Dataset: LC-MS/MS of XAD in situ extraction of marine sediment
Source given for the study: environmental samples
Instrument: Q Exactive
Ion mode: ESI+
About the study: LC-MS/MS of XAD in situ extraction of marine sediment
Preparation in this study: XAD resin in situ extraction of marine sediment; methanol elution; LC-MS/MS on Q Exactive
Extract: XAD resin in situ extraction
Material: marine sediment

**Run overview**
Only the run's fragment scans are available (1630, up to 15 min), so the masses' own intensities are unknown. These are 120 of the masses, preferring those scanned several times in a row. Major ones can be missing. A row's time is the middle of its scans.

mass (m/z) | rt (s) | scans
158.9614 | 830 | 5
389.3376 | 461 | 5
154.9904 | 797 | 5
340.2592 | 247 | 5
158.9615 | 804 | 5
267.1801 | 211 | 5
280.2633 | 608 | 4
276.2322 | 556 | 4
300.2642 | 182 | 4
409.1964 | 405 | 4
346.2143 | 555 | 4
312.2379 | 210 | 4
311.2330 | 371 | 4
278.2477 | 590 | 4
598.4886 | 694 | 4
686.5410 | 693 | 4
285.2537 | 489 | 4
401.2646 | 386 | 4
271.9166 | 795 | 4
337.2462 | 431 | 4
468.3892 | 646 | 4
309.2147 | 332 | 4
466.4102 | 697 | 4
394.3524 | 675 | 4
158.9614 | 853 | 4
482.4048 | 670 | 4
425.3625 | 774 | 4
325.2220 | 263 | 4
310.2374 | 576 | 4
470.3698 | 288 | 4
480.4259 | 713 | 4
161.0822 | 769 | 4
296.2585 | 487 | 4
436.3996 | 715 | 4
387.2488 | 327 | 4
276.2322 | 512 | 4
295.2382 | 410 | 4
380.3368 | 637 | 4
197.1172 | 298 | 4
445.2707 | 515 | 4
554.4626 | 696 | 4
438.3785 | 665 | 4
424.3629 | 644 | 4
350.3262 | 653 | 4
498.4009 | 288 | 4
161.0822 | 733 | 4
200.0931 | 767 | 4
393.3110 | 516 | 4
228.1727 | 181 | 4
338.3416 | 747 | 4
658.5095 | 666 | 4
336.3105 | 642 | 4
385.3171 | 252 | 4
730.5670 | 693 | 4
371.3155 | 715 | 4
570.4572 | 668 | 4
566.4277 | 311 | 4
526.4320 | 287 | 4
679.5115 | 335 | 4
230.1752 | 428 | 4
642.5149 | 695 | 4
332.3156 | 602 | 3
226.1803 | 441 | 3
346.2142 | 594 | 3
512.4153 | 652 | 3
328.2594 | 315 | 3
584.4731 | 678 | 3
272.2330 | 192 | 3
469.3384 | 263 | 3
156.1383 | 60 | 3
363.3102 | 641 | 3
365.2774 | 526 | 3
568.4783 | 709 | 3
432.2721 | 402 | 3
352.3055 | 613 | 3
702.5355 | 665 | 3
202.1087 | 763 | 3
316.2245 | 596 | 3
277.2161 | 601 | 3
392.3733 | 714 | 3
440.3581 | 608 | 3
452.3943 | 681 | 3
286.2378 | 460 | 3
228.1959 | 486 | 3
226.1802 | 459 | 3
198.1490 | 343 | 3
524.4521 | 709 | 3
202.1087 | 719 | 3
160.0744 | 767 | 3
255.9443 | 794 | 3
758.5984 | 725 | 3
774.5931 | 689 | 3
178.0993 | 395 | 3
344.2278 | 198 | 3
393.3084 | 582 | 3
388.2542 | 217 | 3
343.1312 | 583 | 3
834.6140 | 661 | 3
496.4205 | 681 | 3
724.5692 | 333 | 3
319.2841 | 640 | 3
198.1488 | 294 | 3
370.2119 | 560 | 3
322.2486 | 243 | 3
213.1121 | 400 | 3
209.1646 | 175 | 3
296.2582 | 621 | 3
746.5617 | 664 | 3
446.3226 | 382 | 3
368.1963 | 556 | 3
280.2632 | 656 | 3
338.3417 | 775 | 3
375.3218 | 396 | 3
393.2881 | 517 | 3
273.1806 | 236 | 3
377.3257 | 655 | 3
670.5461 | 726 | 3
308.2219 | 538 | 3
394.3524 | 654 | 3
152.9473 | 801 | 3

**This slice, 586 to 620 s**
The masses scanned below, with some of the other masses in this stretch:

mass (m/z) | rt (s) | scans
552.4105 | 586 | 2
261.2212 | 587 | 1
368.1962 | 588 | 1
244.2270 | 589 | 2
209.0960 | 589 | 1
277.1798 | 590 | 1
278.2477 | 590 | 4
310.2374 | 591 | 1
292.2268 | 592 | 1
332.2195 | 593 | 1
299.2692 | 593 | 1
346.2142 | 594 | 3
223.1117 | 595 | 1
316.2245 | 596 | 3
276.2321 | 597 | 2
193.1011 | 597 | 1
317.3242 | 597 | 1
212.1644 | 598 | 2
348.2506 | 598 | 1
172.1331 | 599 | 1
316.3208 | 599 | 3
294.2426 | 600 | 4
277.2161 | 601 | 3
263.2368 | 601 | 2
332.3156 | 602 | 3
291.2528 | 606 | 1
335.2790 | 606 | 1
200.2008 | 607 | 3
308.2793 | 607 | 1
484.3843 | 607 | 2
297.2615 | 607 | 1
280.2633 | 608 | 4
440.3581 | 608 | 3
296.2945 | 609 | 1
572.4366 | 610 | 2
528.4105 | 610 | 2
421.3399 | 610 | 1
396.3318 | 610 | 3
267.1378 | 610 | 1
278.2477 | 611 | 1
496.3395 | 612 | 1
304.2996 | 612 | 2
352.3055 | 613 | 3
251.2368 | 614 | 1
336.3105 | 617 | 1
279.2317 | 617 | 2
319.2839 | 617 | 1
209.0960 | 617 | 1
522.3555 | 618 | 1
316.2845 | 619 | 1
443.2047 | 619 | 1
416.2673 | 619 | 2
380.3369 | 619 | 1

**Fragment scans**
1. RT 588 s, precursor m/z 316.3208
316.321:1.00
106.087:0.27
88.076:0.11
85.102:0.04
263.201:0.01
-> Ion formula C19H42NO2+; adduct and structure open.
Fragment ions: 85.102 C6H13+ | 316.321 C19H42NO2+ (precursor)

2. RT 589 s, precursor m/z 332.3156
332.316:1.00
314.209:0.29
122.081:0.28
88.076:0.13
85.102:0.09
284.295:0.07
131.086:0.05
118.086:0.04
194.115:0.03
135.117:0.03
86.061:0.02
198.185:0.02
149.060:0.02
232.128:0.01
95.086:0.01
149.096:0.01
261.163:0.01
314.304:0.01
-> Low-mass fragments fit 131.086 C10H11+, 122.081 C4H12NO3+, 118.086 C5H12NO2+, 88.076 C4H10NO+, 86.061 C4H8NO+, 85.102 C6H13+.

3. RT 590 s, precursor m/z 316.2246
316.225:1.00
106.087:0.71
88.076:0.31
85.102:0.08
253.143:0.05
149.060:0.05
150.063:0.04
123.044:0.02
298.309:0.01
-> Ion formula C18H31NNaO2+; adduct and structure open. Another ion of the same compound would help confirm this.
Fragment ions: 85.102 C6H13+ | 88.076 C4H10NO+ | 106.087 C4H12NO2+ | 149.060 C9H9O2+ | 316.225 C18H31NNaO2+ (precursor)

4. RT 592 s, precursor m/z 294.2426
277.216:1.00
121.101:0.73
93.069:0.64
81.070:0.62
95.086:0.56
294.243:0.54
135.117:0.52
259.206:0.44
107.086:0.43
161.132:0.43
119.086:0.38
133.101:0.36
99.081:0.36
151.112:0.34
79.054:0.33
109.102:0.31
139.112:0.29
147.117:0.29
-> Ion formula C18H32NO2+; adduct and structure open.
Fragment ions: 79.054 C6H7+ | 81.070 C6H9+ | 93.069 C7H9+ | 95.086 C7H11+ loss of C11H21NO2 | 99.081 C6H11O+ loss of C12H21NO | 107.086 C8H11+ loss of C10H21NO2 | 109.102 C8H13+ loss of C10H19NO2 | 119.086 C9H11+ loss of C9H21NO2 | 121.101 C9H13+ loss of C9H19NO2 | 133.101 C10H13+ loss of C8H19NO2 | 135.117 C10H15+ loss of C8H17NO2 | 139.112 C9H15O+ loss of C9H17NO | 147.117 C11H15+ loss of C7H17NO2 | 151.112 C10H15O+ loss of C8H17NO | 161.132 C12H17+ loss of C6H15NO2 | 259.206 C18H27O+ loss of H2O + NH3 | 277.216 C18H29O2+ loss of NH3 | 294.243 C18H32NO2+ (precursor)

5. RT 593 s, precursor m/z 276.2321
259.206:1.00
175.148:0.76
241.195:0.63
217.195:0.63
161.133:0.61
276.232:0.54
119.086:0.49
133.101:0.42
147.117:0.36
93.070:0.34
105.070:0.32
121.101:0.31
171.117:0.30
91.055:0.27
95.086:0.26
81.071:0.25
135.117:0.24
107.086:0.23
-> Ion formula C18H30NO+; adduct and structure open.
Fragment ions: 81.071 C6H9+ loss of C12H21NO | 91.055 C7H7+ loss of C11H23NO | 93.070 C7H9+ loss of C11H21NO | 95.086 C7H11+ loss of C11H19NO | 105.070 C8H9+ loss of C10H21NO | 107.086 C8H11+ loss of C10H19NO | 119.086 C9H11+ loss of C9H19NO | 121.101 C9H13+ loss of C9H17NO | 133.101 C10H13+ loss of C8H17NO | 135.117 C10H15+ loss of C8H15NO | 147.117 C11H15+ loss of C7H15NO | 161.133 C12H17+ loss of C6H13NO | 175.148 C13H19+ loss of C5H11NO | 217.195 C16H25+ loss of C2H5NO | 241.195 C18H25+ loss of H2O + NH3 | 259.206 C18H27O+ loss of NH3 | 276.232 C18H30NO+ (precursor)

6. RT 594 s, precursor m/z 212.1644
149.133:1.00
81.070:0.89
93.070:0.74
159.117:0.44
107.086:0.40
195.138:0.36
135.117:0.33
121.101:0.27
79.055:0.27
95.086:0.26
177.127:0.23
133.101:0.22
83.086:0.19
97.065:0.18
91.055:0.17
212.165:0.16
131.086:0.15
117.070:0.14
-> Ion formula C12H22NO2+; adduct and structure open.
Fragment ions: 79.055 C6H7+ loss of C6H15NO2 | 81.070 C6H9+ loss of C6H13NO2 | 83.086 C6H11+ loss of C6H11NO2 | 91.055 C7H7+ | 93.070 C7H9+ loss of C5H13NO2 | 95.086 C7H11+ loss of C5H11NO2 | 97.065 C6H9O+ loss of C6H13NO | 107.086 C8H11+ loss of C4H11NO2 | 117.070 C9H9+ | 121.101 C9H13+ loss of C3H9NO2 | 131.086 C10H11+ | 133.101 C10H13+ | 135.117 C10H15+ loss of C2H7NO2 | 149.133 C11H17+ loss of CH5NO2 | 159.117 C12H15+ loss of 2 H2O + NH3 | 177.127 C12H17O+ loss of H2O + NH3 | 195.138 C12H19O2+ loss of NH3 | 212.165 C12H22NO2+ (precursor)

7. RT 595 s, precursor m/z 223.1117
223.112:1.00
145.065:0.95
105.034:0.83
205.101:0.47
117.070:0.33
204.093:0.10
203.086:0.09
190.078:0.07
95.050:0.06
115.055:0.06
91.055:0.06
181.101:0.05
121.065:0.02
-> Likely formula C16H14O ([M+H]+, ion C16H15O+).
Ranked candidates for C16H14O [M+H]+: Dypnone, CC(=CC(=O)c1ccccc1)c1ccccc1 (27%) | 2-methyl-1,3-diphenylprop-2-en-1-one, CC(=Cc1ccccc1)C(=O)c1ccccc1 (4%) | something else (69%)
Fragment ions: 91.055 C7H7+ loss of C9H8O | 95.050 C6H7O+ loss of C10H8 | 105.034 C7H5O+ loss of C9H10 | 115.055 C9H7+ loss of C7H8O | 117.070 C9H9+ loss of C7H6O | 145.065 C10H9O+ loss of C6H6 | 181.101 C14H13+ loss of C2H2O | 204.093 C16H12+• | 205.101 C16H13+ loss of H2O | 223.112 C16H15O+ (precursor)

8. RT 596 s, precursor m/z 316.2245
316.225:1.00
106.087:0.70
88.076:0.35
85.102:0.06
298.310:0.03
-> Tentatively the lipid FA 18:3;O amide (C18H31NO2, [M+Na]+). Another ion of the same compound would help confirm this.
Fragment ions: 85.102 C6H13+ | 88.076 C4H10NO+ | 106.087 C4H12NO2+ | 316.225 C18H31NNaO2+ (precursor)

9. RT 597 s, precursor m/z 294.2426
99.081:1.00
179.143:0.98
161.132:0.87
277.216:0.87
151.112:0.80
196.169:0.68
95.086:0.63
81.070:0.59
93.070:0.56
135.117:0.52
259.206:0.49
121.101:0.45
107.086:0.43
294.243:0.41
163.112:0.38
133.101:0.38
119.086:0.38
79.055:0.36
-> Ion formula C18H32NO2+; adduct and structure open.
Fragment ions: 79.055 C6H7+ | 81.070 C6H9+ | 93.070 C7H9+ | 95.086 C7H11+ loss of C11H21NO2 | 99.081 C6H11O+ loss of C12H21NO | 107.086 C8H11+ loss of C10H21NO2 | 119.086 C9H11+ loss of C9H21NO2 | 121.101 C9H13+ loss of C9H19NO2 | 133.101 C10H13+ loss of C8H19NO2 | 135.117 C10H15+ loss of C8H17NO2 | 151.112 C10H15O+ loss of C8H17NO | 161.132 C12H17+ loss of C6H15NO2 | 163.112 C11H15O+ loss of C7H17NO | 179.143 C12H19O+ loss of C6H13NO | 196.169 C12H22NO+ loss of C6H10O | 259.206 C18H27O+ loss of H2O + NH3 | 277.216 C18H29O2+ loss of NH3 | 294.243 C18H32NO2+ (precursor)

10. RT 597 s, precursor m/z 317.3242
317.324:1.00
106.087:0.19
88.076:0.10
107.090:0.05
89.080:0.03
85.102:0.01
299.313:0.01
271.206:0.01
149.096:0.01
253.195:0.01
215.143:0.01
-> Ion formula C19H42NO2+; adduct and structure open. The selected precursor is its M+1 isotope peak.

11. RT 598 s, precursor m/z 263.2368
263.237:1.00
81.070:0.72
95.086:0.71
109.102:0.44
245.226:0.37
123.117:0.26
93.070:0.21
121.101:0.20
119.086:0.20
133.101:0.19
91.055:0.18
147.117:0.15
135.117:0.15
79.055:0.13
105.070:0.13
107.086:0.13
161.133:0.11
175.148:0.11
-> Ion formula C18H31O+; adduct and structure open.
Fragment ions: 79.055 C6H7+ loss of C12H24O | 81.070 C6H9+ loss of C12H22O | 91.055 C7H7+ loss of C11H24O | 93.070 C7H9+ loss of C11H22O | 95.086 C7H11+ loss of C11H20O | 105.070 C8H9+ loss of C10H22O | 107.086 C8H11+ loss of C10H20O | 109.102 C8H13+ loss of C10H18O | 119.086 C9H11+ loss of C9H20O | 121.101 C9H13+ loss of C9H18O | 123.117 C9H15+ loss of C9H16O | 133.101 C10H13+ loss of C8H18O | 135.117 C10H15+ loss of C8H16O | 147.117 C11H15+ loss of C7H16O | 161.133 C12H17+ loss of C6H14O | 175.148 C13H19+ loss of C5H12O | 245.226 C18H29+ loss of H2O | 263.237 C18H31O+ (precursor)

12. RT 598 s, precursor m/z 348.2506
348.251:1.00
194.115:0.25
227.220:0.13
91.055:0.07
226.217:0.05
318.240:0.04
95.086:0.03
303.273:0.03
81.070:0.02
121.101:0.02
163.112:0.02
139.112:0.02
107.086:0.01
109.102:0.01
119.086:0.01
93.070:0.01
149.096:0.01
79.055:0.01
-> Tentative composition C19H35NNaO3+. Another ion of the same compound would help confirm this.
Fragment ions: 79.055 C6H7+ | 81.070 C6H9+ | 91.055 C7H7+ | 93.070 C7H9+ | 95.086 C7H11+ | 107.086 C8H11+ | 109.102 C8H13+ | 119.086 C9H11+ | 121.101 C9H13+ | 139.112 C9H15O+ | 149.096 C10H13O+ | 163.112 C11H15O+ | 194.115 C9H17NNaO2+ loss of C10H18O | 226.217 C14H28NO+ loss of C5H7NaO2 | 348.251 C19H35NNaO3+ (precursor)

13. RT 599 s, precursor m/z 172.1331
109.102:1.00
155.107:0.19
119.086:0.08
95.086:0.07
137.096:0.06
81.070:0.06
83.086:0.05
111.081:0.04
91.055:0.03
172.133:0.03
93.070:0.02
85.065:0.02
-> Ion formula C9H18NO2+; adduct and structure open.
Fragment ions: 81.070 C6H9+ loss of C3H9NO2 | 83.086 C6H11+ loss of C3H7NO2 | 95.086 C7H11+ loss of C2H7NO2 | 109.102 C8H13+ loss of CH5NO2 | 119.086 C9H11+ loss of 2 H2O + NH3 | 137.096 C9H13O+ loss of H2O + NH3 | 155.107 C9H15O2+ loss of NH3 | 172.133 C9H18NO2+ (precursor)

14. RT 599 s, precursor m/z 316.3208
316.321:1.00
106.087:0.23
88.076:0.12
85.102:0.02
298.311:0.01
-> Ion formula C19H42NO2+; adduct and structure open.
Fragment ions: 85.102 C6H13+ | 298.311 C19H40NO+ loss of H2O | 316.321 C19H42NO2+ (precursor)

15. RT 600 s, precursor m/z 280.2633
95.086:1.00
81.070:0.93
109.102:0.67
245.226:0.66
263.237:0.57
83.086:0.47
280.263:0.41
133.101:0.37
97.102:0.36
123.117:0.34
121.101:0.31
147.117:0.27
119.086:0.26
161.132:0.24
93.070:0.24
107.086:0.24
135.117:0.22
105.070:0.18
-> Ion formula C18H34NO+; adduct and structure open. Likely class: Fatty Acyls. Possibly formed in the source.
Fragment ions: 81.070 C6H9+ loss of C12H25NO | 83.086 C6H11+ loss of C12H23NO | 93.070 C7H9+ loss of C11H25NO | 95.086 C7H11+ loss of C11H23NO | 97.102 C7H13+ loss of C11H21NO | 105.070 C8H9+ | 107.086 C8H11+ loss of C10H23NO | 109.102 C8H13+ loss of C10H21NO | 119.086 C9H11+ | 121.101 C9H13+ loss of C9H21NO | 123.117 C9H15+ loss of C9H19NO | 133.101 C10H13+ | 135.117 C10H15+ loss of C8H19NO | 147.117 C11H15+ | 245.226 C18H29+ loss of H2O + NH3 | 263.237 C18H31O+ loss of NH3 | 280.263 C18H34NO+ (precursor)

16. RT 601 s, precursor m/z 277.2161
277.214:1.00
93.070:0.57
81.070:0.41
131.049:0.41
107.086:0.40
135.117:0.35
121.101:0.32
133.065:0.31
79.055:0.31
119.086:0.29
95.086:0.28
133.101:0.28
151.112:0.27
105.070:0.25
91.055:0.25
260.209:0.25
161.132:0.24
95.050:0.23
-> Level 3: C18H28O2 | [M+H]+ | FA 18:4 or isomer. Double-bond position and branching are not determined. (fatty acid).
Fragment ions: 79.055 C6H7+ loss of C12H22O2 | 81.070 C6H9+ loss of C12H20O2 | 91.055 C7H7+ loss of C11H22O2 | 93.070 C7H9+ loss of C11H20O2 | 95.050 C6H7O+ loss of C12H22O | 95.086 C7H11+ loss of C11H18O2 | 105.070 C8H9+ loss of C10H20O2 | 107.086 C8H11+ loss of C10H18O2 | 119.086 C9H11+ loss of C9H18O2 | 121.101 C9H13+ loss of C9H16O2 | 133.101 C10H13+ loss of C8H16O2 | 135.117 C10H15+ loss of C8H14O2 | 151.112 C10H15O+ loss of C8H14O | 161.132 C12H17+ loss of C6H12O2 | 277.214 C18H29O2+ (precursor)

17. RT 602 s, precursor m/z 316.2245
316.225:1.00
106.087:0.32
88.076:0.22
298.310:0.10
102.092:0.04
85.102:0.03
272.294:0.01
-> Tentatively the lipid FA 18:3;O amide (C18H31NO2, [M+Na]+). Another ion of the same compound would help confirm this.
Fragment ions: 85.102 C6H13+ | 88.076 C4H10NO+ | 102.092 C5H12NO+ | 106.087 C4H12NO2+ | 316.225 C18H31NNaO2+ (precursor)

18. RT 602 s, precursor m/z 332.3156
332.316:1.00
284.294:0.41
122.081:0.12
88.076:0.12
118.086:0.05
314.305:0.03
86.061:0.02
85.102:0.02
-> Likely formula C19H41NO3 ([M+H]+, ion C19H42NO3+).

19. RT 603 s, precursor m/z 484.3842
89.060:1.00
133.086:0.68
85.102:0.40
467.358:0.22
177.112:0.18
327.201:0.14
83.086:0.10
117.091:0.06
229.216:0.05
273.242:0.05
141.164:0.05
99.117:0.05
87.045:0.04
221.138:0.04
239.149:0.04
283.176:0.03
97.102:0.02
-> Tentatively CCCCCCCCCCOCCOCCOCCOCCOCCOCCOCCO or a related isomer (C24H50O8, [M+NH4]+). Likely class: Organooxygen compounds.
Fragment ions: 83.086 C6H11+ | 85.102 C6H13+ | 89.060 C4H9O2+ | 99.117 C7H15+ | 117.091 C6H13O2+ | 133.086 C6H13O3+ | 141.164 C10H21+ | 177.112 C8H17O4+ | 229.216 C14H29O2+ | 327.201 C14H31O8+ loss of C10H23N | 467.358 C24H51O8+ loss of NH3

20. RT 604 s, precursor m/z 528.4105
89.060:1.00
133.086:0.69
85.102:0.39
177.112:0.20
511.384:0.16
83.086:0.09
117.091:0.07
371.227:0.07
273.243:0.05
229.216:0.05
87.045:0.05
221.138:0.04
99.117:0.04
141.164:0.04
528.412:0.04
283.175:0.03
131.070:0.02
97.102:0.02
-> Tentatively CCCCCCCCCCOCCOCCOCCOCCOCCOCCOCCOCCO or a related isomer (C26H54O9, [M+NH4]+). Likely class: Organooxygen compounds.
Fragment ions: 83.086 C6H11+ | 85.102 C6H13+ | 87.045 C4H7O2+ | 89.060 C4H9O2+ | 99.117 C7H15+ | 117.091 C6H13O2+ | 133.086 C6H13O3+ | 177.112 C8H17O4+ | 221.138 C10H21O5+ | 229.216 C14H29O2+ | 273.243 C16H33O3+ | 371.227 C16H35O9+ loss of C10H23N | 511.384 C26H55O9+ loss of NH3 | 528.412 C26H58NO9+ (precursor)

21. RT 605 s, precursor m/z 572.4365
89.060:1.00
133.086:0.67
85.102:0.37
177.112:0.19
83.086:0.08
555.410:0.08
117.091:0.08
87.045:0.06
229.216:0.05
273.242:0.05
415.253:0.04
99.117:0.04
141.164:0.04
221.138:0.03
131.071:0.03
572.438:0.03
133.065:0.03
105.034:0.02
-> Tentatively CCCCCCCCCCOCCOCCOCCOCCOCCOCCOCCOCCOCCO or a related isomer (C28H58O10, [M+NH4]+). Likely class: Organooxygen compounds.
Fragment ions: 83.086 C6H11+ | 85.102 C6H13+ | 87.045 C4H7O2+ | 89.060 C4H9O2+ | 99.117 C7H15+ | 117.091 C6H13O2+ | 133.086 C6H13O3+ | 177.112 C8H17O4+ | 229.216 C14H29O2+ | 555.410 C28H59O10+ loss of NH3 | 572.438 C28H62NO10+ (precursor)

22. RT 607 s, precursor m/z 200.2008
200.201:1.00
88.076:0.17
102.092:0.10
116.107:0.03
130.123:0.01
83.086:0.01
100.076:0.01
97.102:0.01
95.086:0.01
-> Likely Dodecanamide, CCCCCCCCCCCC(N)=O or a close isomer (C12H25NO, [M+H]+). Likely class: Fatty Acyls.
Fragment ions: 83.086 C6H11+ loss of C6H15NO | 88.076 C4H10NO+ loss of C8H16 | 100.076 C5H10NO+ loss of C7H16 | 102.092 C5H12NO+ loss of C7H14 | 116.107 C6H14NO+ loss of C6H12 | 130.123 C7H16NO+ loss of C5H10 | 200.201 C12H26NO+ (precursor)

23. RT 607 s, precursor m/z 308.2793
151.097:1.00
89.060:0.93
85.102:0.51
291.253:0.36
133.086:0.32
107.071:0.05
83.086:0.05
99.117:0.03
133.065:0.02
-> Tentatively 2-[2-(2-decoxyethoxy)ethoxy]ethanol, CCCCCCCCCCOCCOCCOCCO or a related isomer (C16H34O4, [M+NH4]+). Likely class: Organooxygen compounds.
Fragment ions: 83.086 C6H11+ | 85.102 C6H13+ | 107.071 C4H11O3+ | 151.097 C6H15O4+ loss of C10H23N | 291.253 C16H35O4+ loss of NH3

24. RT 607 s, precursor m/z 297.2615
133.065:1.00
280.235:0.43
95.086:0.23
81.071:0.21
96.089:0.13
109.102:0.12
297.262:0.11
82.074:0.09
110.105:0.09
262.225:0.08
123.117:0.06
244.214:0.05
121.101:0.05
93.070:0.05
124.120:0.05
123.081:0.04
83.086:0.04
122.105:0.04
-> Tentative composition C18H34NO2+. The selected precursor is its M+1 isotope peak.

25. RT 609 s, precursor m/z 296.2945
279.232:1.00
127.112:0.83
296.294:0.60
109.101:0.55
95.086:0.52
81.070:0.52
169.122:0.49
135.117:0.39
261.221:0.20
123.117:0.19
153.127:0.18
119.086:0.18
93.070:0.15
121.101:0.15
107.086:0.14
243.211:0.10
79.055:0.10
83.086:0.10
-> Low-mass fragments fit 153.127 C10H17O+, 127.112 C8H15O+, 123.117 C9H15+, 109.101 C8H13+, 95.086 C7H11+, 93.070 C7H9+, 83.086 C6H11+, 81.070 C6H9+, 79.055 C6H7+.

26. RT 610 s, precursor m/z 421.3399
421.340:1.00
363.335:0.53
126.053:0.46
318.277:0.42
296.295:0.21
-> Likely pendecamaine, CCCCCCCCCCCCCCCC(=O)NCCC[N+](C)(C)CC(=O)[O-] or a close isomer (C23H46N2O3, [M+Na]+).
Fragment ions: 126.053 C4H9NNaO2+ | 296.295 C19H38NO+ loss of C4H8NNaO2 | 318.277 C19H37NNaO+ loss of C4H9NO2 | 363.335 C21H44N2NaO+ loss of C2H2O2 | 421.340 C23H46N2NaO3+ (precursor)

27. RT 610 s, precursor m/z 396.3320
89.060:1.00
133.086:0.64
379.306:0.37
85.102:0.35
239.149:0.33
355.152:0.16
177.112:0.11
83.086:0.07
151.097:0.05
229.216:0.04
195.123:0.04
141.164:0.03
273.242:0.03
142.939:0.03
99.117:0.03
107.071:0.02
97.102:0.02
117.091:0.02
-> Tentatively 2-[2-[2-[2-(2-decoxyethoxy)ethoxy]ethoxy]ethoxy]ethanol, CCCCCCCCCCOCCOCCOCCOCCOCCO or a related isomer (C20H42O6, [M+NH4]+). Likely class: Organooxygen compounds.
Fragment ions: 83.086 C6H11+ | 85.102 C6H13+ | 89.060 C4H9O2+ | 133.086 C6H13O3+ | 151.097 C6H15O4+ | 177.112 C8H17O4+ | 239.149 C10H23O6+ loss of C10H23N | 379.306 C20H43O6+ loss of NH3

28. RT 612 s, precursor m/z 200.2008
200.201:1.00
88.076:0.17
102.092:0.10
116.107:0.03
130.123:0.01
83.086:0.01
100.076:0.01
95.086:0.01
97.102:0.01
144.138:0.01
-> Likely Dodecanamide, CCCCCCCCCCCC(N)=O or a close isomer (C12H25NO, [M+H]+). Likely class: Fatty Acyls.
Fragment ions: 83.086 C6H11+ loss of C6H15NO | 88.076 C4H10NO+ loss of C8H16 | 100.076 C5H10NO+ loss of C7H16 | 102.092 C5H12NO+ loss of C7H14 | 116.107 C6H14NO+ loss of C6H12 | 130.123 C7H16NO+ loss of C5H10 | 200.201 C12H26NO+ (precursor)

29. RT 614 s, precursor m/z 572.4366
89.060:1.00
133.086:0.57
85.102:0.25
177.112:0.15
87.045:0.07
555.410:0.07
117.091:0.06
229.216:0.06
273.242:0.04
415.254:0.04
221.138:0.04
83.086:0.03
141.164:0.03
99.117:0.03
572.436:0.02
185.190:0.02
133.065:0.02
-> Tentatively CCCCCCCCCCOCCOCCOCCOCCOCCOCCOCCOCCOCCO or a related isomer (C28H58O10, [M+NH4]+). Likely class: Organooxygen compounds.
Fragment ions: 85.102 C6H13+ | 87.045 C4H7O2+ | 89.060 C4H9O2+ | 117.091 C6H13O2+ | 133.086 C6H13O3+ | 177.112 C8H17O4+ | 229.216 C14H29O2+ | 273.242 C16H33O3+ | 572.436 C28H62NO10+ (precursor)

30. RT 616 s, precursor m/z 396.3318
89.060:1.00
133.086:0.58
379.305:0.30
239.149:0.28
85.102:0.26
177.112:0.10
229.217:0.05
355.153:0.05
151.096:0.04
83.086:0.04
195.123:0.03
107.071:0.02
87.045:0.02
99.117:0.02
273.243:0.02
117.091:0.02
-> Tentatively 2-[2-[2-[2-(2-decoxyethoxy)ethoxy]ethoxy]ethoxy]ethanol, CCCCCCCCCCOCCOCCOCCOCCOCCO or a related isomer (C20H42O6, [M+NH4]+). Likely class: Organooxygen compounds.
Fragment ions: 85.102 C6H13+ | 89.060 C4H9O2+ | 133.086 C6H13O3+ | 151.096 C6H15O4+ | 177.112 C8H17O4+ | 239.149 C10H23O6+ loss of C10H23N | 379.305 C20H43O6+ loss of NH3

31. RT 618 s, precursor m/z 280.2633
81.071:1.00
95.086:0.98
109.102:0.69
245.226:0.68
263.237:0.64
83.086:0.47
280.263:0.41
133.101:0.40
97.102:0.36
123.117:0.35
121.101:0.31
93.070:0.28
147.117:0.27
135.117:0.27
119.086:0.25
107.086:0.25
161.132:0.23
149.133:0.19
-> Likely the lipid FA 18:2 amide (C18H33NO, [M+H]+).
Fragment ions: 81.071 C6H9+ loss of C12H25NO | 83.086 C6H11+ loss of C12H23NO | 93.070 C7H9+ loss of C11H25NO | 95.086 C7H11+ loss of C11H23NO | 97.102 C7H13+ loss of C11H21NO | 107.086 C8H11+ loss of C10H23NO | 109.102 C8H13+ loss of C10H21NO | 119.086 C9H11+ | 121.101 C9H13+ loss of C9H21NO | 123.117 C9H15+ loss of C9H19NO | 133.101 C10H13+ | 135.117 C10H15+ loss of C8H19NO | 147.117 C11H15+ | 149.133 C11H17+ loss of C7H17NO | 245.226 C18H29+ loss of H2O + NH3 | 263.237 C18H31O+ loss of NH3 | 280.263 C18H34NO+ (precursor)

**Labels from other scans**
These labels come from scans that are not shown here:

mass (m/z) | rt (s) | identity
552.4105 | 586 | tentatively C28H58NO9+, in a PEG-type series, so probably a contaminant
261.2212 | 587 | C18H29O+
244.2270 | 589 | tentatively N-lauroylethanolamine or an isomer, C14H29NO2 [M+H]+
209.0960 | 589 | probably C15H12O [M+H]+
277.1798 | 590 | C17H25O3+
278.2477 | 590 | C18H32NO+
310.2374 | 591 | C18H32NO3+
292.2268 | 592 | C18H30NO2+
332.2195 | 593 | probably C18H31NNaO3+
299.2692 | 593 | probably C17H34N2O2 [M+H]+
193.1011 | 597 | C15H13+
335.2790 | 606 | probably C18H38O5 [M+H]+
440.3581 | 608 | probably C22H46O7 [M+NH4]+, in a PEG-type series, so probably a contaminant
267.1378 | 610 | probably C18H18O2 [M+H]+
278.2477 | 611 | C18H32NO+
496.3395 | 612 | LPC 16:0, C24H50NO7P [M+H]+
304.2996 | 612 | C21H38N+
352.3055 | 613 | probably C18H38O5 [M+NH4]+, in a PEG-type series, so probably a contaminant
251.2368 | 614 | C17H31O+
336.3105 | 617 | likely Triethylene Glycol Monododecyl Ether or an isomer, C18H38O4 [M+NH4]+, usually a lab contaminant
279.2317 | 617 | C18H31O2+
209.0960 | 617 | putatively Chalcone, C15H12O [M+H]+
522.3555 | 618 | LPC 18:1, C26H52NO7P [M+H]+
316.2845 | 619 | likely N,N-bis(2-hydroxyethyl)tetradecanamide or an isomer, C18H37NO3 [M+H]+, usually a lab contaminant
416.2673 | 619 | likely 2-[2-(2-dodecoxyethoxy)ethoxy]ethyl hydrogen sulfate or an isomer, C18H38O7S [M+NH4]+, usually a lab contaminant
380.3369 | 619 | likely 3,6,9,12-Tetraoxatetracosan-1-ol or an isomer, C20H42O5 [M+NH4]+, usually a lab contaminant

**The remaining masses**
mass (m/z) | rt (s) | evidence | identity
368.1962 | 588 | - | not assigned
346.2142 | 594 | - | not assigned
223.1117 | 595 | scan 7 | probably C16H14O [M+H]+
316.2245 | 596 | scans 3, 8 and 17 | tentatively FA 18:3;O amide, C18H31NO2 [M+Na]+
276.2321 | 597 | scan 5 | C18H30NO+
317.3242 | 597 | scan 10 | perhaps an isotope peak of C19H42NO2+
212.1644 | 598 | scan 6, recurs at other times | C12H22NO2+ (perhaps background, or a peak's tail)
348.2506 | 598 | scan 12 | tentatively C19H35NNaO3+
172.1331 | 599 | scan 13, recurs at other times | C9H18NO2+ (perhaps background, or a peak's tail)
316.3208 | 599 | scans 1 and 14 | C19H42NO2+
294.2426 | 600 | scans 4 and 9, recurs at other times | C18H32NO2+ (perhaps background, or a peak's tail)
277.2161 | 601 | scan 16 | tentatively FA 18:4 or an isomer, C18H28O2 [M+H]+
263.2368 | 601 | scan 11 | C18H31O+
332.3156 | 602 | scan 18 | probably C19H41NO3 [M+H]+
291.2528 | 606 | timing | probably [M+H]+ of the molecule that gives 308.2793 (tentatively 2-[2-(2-decoxyethoxy)ethoxy]ethanol or an isomer), usually a lab contaminant
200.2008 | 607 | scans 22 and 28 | likely Dodecanamide or an isomer, C12H25NO [M+H]+, usually a lab contaminant
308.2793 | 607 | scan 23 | tentatively 2-[2-(2-decoxyethoxy)ethoxy]ethanol or an isomer, C16H34O4 [M+NH4]+, usually a lab contaminant
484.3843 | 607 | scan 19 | tentatively CCCCCCCCCCOCCOCCOCCOCCOCCOCCOCCO or an isomer, C24H50O8 [M+NH4]+, usually a lab contaminant
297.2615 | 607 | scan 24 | perhaps an isotope peak of C18H34NO2+
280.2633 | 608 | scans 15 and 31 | likely FA 18:2 amide, C18H33NO [M+H]+
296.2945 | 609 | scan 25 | not assigned
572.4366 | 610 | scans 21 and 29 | tentatively CCCCCCCCCCOCCOCCOCCOCCOCCOCCOCCOCCOCCO or an isomer, C28H58O10 [M+NH4]+, usually a lab contaminant
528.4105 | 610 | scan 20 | tentatively CCCCCCCCCCOCCOCCOCCOCCOCCOCCOCCOCCO or an isomer, C26H54O9 [M+NH4]+, usually a lab contaminant
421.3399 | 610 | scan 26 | likely pendecamaine or an isomer, C23H46N2O3 [M+Na]+, usually a lab contaminant
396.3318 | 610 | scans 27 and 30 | tentatively 2-[2-[2-[2-(2-decoxyethoxy)ethoxy]ethoxy]ethoxy]ethanol or an isomer, C20H42O6 [M+NH4]+, usually a lab contaminant
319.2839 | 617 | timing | probably [M+H]+ of the molecule that gives 336.3105 (likely Triethylene Glycol Monododecyl Ether or an isomer), usually a lab contaminant
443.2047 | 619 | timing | probably [M+2Na-H]+ of the molecule that gives 416.2673 (C18H38O7S), usually a lab contaminant

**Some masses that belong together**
- At 607 s, 2 masses probably come from one molecule, tentatively 2-[2-(2-decoxyethoxy)ethoxy]ethanol or an isomer (C16H34O4), usually a lab contaminant: 308.2793 [M+NH4]+ and 291.2528 [M+H]+.
- At 617 s, 2 masses probably come from one molecule, likely Triethylene Glycol Monododecyl Ether or an isomer (C18H38O4), usually a lab contaminant: 336.3105 [M+NH4]+ and 319.2839 [M+H]+.
- At 619 s, 2 masses probably come from one molecule, likely 2-[2-(2-dodecoxyethoxy)ethoxy]ethyl hydrogen sulfate or an isomer (C18H38O7S), usually a lab contaminant: 416.2673 [M+NH4]+ and 443.2047 [M+2Na-H]+.